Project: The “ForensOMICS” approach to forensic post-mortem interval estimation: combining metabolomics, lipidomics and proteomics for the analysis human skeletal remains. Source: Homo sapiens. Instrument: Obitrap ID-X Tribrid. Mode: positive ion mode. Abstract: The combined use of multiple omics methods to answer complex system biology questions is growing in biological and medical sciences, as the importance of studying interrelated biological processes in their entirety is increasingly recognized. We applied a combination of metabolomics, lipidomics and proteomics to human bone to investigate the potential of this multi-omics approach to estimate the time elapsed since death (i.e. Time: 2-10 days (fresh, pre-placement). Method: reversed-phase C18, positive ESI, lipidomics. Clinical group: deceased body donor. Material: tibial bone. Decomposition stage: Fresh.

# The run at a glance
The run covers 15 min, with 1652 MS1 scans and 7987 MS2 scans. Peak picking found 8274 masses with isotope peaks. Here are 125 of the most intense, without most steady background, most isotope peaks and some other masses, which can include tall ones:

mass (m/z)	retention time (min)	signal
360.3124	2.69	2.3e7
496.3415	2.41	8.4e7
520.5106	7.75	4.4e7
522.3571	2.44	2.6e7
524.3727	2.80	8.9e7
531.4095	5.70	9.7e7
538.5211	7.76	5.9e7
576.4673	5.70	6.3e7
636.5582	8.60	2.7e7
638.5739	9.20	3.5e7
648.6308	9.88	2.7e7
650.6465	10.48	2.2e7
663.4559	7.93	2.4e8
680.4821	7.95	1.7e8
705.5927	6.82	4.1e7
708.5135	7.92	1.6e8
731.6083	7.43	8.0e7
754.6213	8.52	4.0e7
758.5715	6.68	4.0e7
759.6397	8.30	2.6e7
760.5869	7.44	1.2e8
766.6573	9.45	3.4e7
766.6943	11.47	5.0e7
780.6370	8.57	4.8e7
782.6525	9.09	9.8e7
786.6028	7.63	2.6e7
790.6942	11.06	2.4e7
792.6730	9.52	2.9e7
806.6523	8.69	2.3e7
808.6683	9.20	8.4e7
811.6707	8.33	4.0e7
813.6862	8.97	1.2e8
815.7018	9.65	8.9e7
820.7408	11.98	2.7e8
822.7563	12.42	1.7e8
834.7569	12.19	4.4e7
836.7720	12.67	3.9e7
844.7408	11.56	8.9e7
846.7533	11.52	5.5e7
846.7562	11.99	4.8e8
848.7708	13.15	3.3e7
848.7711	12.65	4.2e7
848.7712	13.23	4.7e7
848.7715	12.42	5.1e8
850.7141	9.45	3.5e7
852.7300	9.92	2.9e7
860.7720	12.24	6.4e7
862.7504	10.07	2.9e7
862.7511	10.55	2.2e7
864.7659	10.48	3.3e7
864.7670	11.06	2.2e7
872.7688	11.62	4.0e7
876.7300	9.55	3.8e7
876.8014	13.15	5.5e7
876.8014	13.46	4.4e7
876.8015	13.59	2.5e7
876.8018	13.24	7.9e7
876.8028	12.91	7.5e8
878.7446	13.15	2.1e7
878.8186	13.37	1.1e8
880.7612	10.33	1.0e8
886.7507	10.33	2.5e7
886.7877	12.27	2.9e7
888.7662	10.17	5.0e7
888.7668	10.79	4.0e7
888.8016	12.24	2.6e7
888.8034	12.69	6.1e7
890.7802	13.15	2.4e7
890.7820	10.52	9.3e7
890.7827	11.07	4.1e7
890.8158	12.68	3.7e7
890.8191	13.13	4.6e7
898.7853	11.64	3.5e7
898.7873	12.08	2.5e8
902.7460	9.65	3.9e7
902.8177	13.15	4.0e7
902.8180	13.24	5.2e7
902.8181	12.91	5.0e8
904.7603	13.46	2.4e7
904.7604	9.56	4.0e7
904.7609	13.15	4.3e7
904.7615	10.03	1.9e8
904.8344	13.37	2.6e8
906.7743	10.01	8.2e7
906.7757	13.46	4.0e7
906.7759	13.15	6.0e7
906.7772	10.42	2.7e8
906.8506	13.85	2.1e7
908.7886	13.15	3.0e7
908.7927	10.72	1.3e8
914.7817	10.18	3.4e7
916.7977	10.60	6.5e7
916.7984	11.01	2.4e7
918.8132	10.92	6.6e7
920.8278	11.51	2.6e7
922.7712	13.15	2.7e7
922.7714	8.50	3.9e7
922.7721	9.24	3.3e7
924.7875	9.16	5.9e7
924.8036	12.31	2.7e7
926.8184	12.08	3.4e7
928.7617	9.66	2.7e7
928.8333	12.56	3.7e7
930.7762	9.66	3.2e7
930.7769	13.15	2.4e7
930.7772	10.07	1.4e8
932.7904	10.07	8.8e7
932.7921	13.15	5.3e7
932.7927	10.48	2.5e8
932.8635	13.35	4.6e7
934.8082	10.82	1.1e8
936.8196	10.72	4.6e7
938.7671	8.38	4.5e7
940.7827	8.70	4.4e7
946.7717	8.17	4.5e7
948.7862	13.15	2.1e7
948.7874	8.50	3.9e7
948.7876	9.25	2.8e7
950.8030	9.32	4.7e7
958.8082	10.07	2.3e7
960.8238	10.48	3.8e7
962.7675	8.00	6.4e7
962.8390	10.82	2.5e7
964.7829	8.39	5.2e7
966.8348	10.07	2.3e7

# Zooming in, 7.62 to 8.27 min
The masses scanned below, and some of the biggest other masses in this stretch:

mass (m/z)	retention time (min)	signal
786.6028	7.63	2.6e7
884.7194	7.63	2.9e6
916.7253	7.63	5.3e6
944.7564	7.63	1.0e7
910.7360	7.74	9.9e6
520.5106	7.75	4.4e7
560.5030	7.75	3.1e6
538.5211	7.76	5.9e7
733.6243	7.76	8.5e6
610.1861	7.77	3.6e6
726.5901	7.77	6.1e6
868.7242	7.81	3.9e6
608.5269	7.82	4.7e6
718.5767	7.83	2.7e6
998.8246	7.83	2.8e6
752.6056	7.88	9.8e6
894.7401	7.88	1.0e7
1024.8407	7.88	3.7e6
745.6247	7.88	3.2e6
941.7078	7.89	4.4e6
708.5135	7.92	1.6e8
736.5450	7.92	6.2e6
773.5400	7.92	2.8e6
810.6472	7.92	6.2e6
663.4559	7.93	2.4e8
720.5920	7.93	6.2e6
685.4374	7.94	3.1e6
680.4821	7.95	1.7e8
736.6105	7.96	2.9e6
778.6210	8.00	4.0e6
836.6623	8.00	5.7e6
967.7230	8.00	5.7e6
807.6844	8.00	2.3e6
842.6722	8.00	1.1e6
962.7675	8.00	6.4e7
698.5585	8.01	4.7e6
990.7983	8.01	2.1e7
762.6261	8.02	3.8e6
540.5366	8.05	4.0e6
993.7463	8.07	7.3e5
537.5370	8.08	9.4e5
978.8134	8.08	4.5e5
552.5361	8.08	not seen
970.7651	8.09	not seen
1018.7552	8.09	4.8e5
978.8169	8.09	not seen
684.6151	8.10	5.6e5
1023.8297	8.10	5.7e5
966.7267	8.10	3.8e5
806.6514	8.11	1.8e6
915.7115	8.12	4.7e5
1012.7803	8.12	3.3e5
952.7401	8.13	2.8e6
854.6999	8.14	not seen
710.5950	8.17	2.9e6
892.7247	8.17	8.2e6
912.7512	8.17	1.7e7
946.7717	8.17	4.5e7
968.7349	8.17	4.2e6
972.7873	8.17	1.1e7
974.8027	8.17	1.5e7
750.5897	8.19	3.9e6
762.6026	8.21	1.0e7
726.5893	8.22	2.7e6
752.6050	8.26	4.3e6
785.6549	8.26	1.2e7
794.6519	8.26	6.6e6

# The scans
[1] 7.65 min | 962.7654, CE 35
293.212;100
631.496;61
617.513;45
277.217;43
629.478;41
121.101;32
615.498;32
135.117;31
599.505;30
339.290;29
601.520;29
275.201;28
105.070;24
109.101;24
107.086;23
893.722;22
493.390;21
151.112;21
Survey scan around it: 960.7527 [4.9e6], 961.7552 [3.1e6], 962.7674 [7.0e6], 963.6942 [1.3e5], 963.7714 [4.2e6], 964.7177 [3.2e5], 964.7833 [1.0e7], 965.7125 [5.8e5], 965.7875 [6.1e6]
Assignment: By mass alone: 151.112 C10H15O+, 109.101 C8H13+, 107.086 C8H11+, 105.070 C8H9+. No formula scored well. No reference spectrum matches.

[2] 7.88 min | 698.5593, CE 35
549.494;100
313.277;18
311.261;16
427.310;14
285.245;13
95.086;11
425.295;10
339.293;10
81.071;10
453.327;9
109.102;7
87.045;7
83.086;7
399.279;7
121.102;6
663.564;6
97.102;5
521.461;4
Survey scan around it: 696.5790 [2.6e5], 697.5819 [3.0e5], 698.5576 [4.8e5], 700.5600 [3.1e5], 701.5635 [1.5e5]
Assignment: Fragments: 95.086 C7H11+, 81.071 C6H9+. Best ion formula, uncertain: C40H76NO8+.

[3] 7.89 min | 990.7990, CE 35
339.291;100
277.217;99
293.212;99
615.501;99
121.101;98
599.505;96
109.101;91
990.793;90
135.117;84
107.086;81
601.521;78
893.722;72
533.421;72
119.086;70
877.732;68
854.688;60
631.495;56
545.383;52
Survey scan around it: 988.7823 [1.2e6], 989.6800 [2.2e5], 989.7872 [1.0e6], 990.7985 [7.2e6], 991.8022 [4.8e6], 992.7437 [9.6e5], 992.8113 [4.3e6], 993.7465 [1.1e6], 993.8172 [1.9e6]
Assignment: By mass alone: 119.086 C9H11+, 109.101 C8H13+, 107.086 C8H11+. No formula scored well. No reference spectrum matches.

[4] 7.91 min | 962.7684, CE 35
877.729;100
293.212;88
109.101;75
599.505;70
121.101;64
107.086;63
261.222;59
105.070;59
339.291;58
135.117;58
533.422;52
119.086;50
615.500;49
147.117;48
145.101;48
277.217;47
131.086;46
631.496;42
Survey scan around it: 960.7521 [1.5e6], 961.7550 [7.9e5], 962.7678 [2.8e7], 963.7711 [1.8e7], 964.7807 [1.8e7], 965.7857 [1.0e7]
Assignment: By mass alone: 147.117 C11H15+, 119.086 C9H11+, 109.101 C8H13+, 107.086 C8H11+, 105.070 C8H9+. No formula scored well. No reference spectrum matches.

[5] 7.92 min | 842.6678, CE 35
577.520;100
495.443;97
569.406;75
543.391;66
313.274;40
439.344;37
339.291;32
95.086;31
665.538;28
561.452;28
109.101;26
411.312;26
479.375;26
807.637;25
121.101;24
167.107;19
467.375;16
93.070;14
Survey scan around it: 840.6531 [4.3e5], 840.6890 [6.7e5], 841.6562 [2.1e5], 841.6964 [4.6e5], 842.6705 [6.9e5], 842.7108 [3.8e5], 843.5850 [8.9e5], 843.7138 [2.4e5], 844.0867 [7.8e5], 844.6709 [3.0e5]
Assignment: By mass alone: 109.101 C8H13+, 95.086 C7H11+, 93.070 C7H9+. No formula scored well. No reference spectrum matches.

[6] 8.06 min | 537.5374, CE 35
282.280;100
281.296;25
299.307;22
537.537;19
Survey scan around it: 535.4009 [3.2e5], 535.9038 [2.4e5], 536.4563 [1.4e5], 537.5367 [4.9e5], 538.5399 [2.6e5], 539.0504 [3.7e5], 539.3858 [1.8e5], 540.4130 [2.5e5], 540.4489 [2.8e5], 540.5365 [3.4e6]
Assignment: Likely N-[2-(hexadecanoylamino)ethyl]hexadecanamide, CCCCCCCCCCCCCCCC(=O)NCCNC(=O)CCCCCCCCCCCCCCC or a close isomer (C34H68N2O2, [M+H]+). Estimated probability 0.73. Class: Fatty Acyls.

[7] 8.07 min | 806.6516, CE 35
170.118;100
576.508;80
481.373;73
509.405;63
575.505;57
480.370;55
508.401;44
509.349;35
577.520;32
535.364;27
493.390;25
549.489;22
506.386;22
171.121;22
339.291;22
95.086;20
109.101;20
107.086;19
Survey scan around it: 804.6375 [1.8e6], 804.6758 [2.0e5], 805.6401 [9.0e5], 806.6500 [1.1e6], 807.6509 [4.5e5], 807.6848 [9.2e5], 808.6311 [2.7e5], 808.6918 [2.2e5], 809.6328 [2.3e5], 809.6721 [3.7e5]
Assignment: Best ion formula, uncertain: C48H88NO8+. This scan alone may not settle the call. Estimated probability 0.78.

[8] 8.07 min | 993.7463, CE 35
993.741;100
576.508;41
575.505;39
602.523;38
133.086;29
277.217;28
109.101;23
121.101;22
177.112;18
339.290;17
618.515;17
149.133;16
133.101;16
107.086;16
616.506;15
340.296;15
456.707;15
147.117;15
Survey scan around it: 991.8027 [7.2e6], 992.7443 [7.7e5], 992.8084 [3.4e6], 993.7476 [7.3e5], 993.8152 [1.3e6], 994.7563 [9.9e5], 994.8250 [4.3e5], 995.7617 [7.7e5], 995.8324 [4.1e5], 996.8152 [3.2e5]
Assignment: By mass alone: 149.133 C11H17+, 133.101 C10H13+, 133.086 C6H13O3+, 109.101 C8H13+, 107.086 C8H11+. Possible markers: 133.086 (polyethylene glycol unit). No formula scored well. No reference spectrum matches. The spectrum may be mixed.

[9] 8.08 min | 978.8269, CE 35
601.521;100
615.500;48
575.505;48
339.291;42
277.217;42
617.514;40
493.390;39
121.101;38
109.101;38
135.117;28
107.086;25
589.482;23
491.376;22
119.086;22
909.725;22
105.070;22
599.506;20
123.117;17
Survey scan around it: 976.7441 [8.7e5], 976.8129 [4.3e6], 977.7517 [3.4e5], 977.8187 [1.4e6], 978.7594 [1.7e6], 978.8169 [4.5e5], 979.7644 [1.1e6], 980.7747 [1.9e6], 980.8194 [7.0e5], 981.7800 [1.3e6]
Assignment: By mass alone: 123.117 C9H15+, 119.086 C9H11+, 109.101 C8H13+, 107.086 C8H11+, 105.070 C8H9+. No formula scored well. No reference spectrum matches.

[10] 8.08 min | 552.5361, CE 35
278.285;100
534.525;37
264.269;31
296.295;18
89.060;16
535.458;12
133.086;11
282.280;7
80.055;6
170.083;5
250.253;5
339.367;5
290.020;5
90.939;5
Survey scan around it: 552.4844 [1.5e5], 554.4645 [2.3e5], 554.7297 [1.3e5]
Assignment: Assigned product ions: 534.525 C35H68NO2+, 278.285 C19H36N+. Level 3: Cer 35:1;O2 | C35H69NO3 | [M+H]+.

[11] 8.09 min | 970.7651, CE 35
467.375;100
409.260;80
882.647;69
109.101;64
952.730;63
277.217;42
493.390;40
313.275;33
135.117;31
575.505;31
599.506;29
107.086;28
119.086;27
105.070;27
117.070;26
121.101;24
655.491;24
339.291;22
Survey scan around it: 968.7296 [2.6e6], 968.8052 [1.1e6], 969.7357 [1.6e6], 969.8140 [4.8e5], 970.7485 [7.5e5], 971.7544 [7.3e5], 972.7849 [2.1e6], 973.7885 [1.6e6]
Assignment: Best ion formula, uncertain: C59H105NO7P+. This scan alone may not settle the call. Estimated probability 0.78.

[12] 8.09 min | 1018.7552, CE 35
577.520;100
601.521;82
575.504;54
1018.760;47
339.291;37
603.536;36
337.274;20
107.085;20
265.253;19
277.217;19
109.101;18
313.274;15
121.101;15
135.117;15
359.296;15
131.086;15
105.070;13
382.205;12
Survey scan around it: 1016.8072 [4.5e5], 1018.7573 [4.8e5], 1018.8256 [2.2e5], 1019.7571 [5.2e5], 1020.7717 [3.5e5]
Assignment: By mass alone: 131.086 C10H11+, 109.101 C8H13+, 107.085 C8H11+, 105.070 C8H9+. No formula scored well. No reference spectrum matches.

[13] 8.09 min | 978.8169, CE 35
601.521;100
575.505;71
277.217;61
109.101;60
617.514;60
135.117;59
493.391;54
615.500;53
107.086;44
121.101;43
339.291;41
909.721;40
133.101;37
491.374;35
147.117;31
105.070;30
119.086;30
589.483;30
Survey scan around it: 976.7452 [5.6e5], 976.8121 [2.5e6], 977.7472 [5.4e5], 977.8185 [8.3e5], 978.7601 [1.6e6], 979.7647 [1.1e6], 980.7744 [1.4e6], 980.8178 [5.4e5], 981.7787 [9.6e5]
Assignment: By mass alone: 147.117 C11H15+, 133.101 C10H13+, 109.101 C8H13+, 107.086 C8H11+, 105.070 C8H9+. No formula scored well. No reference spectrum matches.

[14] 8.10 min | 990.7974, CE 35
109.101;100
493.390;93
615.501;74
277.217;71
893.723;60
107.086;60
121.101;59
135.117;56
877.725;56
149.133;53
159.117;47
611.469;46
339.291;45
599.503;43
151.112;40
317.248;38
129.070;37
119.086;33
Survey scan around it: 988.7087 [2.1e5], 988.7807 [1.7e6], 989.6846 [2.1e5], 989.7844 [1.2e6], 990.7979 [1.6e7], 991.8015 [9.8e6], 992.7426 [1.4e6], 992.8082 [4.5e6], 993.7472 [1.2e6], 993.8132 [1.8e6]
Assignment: By mass alone: 159.117 C12H15+, 151.112 C10H15O+, 149.133 C11H17+, 109.101 C8H13+, 107.086 C8H11+. No formula scored well. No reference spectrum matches.

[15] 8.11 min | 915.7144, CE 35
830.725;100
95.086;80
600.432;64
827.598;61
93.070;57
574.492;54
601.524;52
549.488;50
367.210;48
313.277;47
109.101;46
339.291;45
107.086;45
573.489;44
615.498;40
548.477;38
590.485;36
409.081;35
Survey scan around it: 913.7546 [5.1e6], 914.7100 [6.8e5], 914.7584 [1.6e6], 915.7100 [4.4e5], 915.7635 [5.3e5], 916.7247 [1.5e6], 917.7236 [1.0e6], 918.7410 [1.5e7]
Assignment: By mass alone: 109.101 C8H13+, 107.086 C8H11+, 95.086 C7H11+, 93.070 C7H9+. No formula scored well. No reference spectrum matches. The spectrum may be mixed.

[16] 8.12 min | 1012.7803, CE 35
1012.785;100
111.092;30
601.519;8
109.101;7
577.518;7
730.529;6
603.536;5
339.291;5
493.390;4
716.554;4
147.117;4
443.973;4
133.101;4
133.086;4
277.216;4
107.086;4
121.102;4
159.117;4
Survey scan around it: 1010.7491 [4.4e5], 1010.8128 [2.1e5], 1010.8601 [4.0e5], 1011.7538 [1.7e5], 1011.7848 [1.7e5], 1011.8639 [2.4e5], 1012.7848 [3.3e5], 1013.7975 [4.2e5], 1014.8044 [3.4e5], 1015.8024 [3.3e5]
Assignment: By mass alone: 147.117 C11H15+, 133.101 C10H13+, 133.086 C6H13O3+, 111.092 C6H11N2+, 109.101 C8H13+. No formula scored well. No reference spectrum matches.

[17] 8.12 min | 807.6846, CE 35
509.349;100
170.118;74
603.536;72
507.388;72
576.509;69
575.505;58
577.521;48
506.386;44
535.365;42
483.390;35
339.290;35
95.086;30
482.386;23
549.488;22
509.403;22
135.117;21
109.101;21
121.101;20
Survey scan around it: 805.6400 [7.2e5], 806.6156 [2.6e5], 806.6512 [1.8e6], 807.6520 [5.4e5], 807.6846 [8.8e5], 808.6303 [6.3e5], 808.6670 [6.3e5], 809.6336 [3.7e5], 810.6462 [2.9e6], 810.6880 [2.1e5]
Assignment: By mass alone: 170.118 C9H16NO2+, 109.101 C8H13+, 95.086 C7H11+. No formula scored well. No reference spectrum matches.

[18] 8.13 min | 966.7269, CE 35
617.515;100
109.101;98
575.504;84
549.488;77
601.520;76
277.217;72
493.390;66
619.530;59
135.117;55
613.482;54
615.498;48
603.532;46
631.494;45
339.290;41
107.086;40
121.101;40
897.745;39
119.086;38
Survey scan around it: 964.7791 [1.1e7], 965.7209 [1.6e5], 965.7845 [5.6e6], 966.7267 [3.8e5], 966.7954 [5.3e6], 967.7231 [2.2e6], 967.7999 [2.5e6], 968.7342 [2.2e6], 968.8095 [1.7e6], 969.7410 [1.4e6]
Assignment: By mass alone: 119.086 C9H11+, 109.101 C8H13+, 107.086 C8H11+. No formula scored well. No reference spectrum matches. The spectrum may be mixed.

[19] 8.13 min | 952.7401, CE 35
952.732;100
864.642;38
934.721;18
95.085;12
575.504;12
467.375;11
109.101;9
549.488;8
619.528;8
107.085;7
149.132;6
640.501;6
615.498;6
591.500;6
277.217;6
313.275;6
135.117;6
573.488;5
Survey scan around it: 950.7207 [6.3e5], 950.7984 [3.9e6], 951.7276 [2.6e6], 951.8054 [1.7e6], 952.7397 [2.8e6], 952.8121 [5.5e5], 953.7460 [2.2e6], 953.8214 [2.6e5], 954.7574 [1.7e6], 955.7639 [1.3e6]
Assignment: By mass alone: 149.132 C11H17+, 109.101 C8H13+, 107.085 C8H11+, 95.085 C7H11+. No formula scored well. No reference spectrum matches.

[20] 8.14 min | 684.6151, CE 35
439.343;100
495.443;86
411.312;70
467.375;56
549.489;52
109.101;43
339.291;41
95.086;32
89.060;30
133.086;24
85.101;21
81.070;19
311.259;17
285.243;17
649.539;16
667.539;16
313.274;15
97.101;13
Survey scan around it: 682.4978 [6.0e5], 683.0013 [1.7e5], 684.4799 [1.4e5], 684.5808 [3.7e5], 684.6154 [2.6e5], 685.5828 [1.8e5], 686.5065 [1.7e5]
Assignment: Fragments: 495.443 C31H59O4+, 339.291 C21H39O3+, 109.101 C8H13+. Best ion formula, uncertain: C41H82NO6+. Estimated probability 0.82. The spectrum may be mixed.

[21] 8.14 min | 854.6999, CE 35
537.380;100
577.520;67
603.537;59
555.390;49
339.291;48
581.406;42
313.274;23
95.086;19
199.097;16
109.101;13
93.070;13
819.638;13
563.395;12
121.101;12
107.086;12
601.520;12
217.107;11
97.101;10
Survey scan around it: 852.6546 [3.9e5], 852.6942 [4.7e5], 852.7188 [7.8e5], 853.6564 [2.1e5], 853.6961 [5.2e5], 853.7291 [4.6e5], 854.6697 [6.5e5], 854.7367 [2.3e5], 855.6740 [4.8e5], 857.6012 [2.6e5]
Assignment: By mass alone: 109.101 C8H13+, 107.086 C8H11+, 97.101 C7H13+, 95.086 C7H11+, 93.070 C7H9+. No formula scored well. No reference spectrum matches.

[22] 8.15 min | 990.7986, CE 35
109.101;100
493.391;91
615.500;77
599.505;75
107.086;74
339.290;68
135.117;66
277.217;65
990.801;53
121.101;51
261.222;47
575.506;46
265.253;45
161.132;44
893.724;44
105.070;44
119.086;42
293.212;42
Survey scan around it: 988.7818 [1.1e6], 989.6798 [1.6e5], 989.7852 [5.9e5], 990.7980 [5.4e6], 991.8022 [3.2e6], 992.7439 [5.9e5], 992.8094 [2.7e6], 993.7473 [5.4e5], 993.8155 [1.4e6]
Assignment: By mass alone: 161.132 C12H17+, 119.086 C9H11+, 109.101 C8H13+, 107.086 C8H11+, 105.070 C8H9+. No formula scored well. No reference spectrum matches.

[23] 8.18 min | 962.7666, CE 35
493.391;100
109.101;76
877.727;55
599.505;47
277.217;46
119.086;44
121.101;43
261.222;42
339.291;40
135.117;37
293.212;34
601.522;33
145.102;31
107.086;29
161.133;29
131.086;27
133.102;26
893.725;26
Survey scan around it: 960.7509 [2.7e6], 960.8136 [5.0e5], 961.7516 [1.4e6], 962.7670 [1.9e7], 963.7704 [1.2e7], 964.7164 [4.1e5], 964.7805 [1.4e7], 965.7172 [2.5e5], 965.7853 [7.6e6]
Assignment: By mass alone: 161.133 C12H17+, 145.102 C11H13+, 119.086 C9H11+, 109.101 C8H13+, 107.086 C8H11+. No formula scored well. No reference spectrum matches.

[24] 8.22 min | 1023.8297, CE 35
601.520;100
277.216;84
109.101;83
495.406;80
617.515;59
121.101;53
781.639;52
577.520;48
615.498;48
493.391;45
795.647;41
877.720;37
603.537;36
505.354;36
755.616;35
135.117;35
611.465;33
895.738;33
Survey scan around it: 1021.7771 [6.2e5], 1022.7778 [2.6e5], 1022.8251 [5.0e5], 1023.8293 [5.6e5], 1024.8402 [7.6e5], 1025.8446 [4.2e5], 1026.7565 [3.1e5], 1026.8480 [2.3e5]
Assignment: By mass alone: 109.101 C8H13+. No formula scored well. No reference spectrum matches.

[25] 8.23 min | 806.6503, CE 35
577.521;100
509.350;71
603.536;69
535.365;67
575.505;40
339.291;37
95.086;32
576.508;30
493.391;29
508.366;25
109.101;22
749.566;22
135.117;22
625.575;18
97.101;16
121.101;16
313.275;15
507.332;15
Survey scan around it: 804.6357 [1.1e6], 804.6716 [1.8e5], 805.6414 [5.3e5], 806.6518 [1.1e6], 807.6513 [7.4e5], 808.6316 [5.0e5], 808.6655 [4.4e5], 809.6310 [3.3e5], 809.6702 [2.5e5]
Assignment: Best ion formula, uncertain: C48H88NO8+.

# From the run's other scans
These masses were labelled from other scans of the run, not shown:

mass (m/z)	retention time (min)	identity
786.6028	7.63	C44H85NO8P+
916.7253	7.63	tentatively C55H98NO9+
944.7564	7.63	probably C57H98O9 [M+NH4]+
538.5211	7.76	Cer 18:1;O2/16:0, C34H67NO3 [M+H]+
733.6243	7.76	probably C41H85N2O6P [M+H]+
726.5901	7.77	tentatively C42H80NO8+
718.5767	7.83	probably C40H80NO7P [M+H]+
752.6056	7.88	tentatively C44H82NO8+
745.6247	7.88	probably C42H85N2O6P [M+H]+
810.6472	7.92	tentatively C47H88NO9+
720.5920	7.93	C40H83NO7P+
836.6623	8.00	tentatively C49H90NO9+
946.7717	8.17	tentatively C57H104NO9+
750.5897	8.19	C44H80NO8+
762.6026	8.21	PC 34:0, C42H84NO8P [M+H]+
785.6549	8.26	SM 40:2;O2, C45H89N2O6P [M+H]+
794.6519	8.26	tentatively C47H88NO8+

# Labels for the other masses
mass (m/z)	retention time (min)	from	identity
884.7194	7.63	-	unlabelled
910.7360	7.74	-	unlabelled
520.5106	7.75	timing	probably [M+H-H2O]+ of the molecule that gives 538.5211 (Cer 18:1;O2/16:0)
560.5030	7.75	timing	probably [M+Na]+ of the molecule that gives 538.5211 (Cer 18:1;O2/16:0)
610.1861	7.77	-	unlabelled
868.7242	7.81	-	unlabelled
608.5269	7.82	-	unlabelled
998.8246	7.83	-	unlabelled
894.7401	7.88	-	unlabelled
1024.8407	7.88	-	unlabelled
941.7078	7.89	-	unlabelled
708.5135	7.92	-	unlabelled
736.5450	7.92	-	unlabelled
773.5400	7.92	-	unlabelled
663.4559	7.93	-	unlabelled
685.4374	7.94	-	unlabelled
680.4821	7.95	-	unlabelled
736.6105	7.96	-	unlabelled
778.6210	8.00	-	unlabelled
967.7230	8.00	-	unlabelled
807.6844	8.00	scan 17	unlabelled
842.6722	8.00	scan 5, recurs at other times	unlabelled (perhaps background, or a peak's tail)
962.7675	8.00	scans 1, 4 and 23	unlabelled
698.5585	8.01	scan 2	tentatively C40H76NO8+
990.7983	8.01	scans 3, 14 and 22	unlabelled
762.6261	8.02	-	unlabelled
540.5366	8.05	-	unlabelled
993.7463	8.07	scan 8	unlabelled
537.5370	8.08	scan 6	likely N-[2-(hexadecanoylamino)ethyl]hexadecanamide or an isomer, C34H68N2O2 [M+H]+, usually a lab contaminant
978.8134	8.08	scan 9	unlabelled
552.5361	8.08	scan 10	Cer 35:1;O2, C35H69NO3 [M+H]+ (not in the survey scan, so doubtful)
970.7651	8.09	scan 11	tentatively C59H105NO7P+ (not in the survey scan, so doubtful)
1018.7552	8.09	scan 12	unlabelled
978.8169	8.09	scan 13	unlabelled
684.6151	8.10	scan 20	tentatively C41H82NO6+ (the spectrum may be mixed)
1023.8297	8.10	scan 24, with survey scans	probably an isotope peak of 1022.8254
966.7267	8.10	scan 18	unlabelled
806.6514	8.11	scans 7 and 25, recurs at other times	tentatively C48H88NO8+ (perhaps background, or a peak's tail)
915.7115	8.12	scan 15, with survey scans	probably an isotope peak of 914.7092
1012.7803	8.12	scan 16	unlabelled
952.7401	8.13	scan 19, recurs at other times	unlabelled (perhaps background, or a peak's tail)
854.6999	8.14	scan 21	unlabelled
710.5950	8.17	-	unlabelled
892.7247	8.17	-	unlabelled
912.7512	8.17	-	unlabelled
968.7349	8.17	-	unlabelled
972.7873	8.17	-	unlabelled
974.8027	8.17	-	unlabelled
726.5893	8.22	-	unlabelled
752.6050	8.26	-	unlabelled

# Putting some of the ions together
- At 7.76 min, 3 masses probably come from one molecule, Cer 18:1;O2/16:0 (C34H67NO3): 538.5211 [M+H]+, 560.5030 [M+Na]+ and 520.5106 [M+H-H2O]+.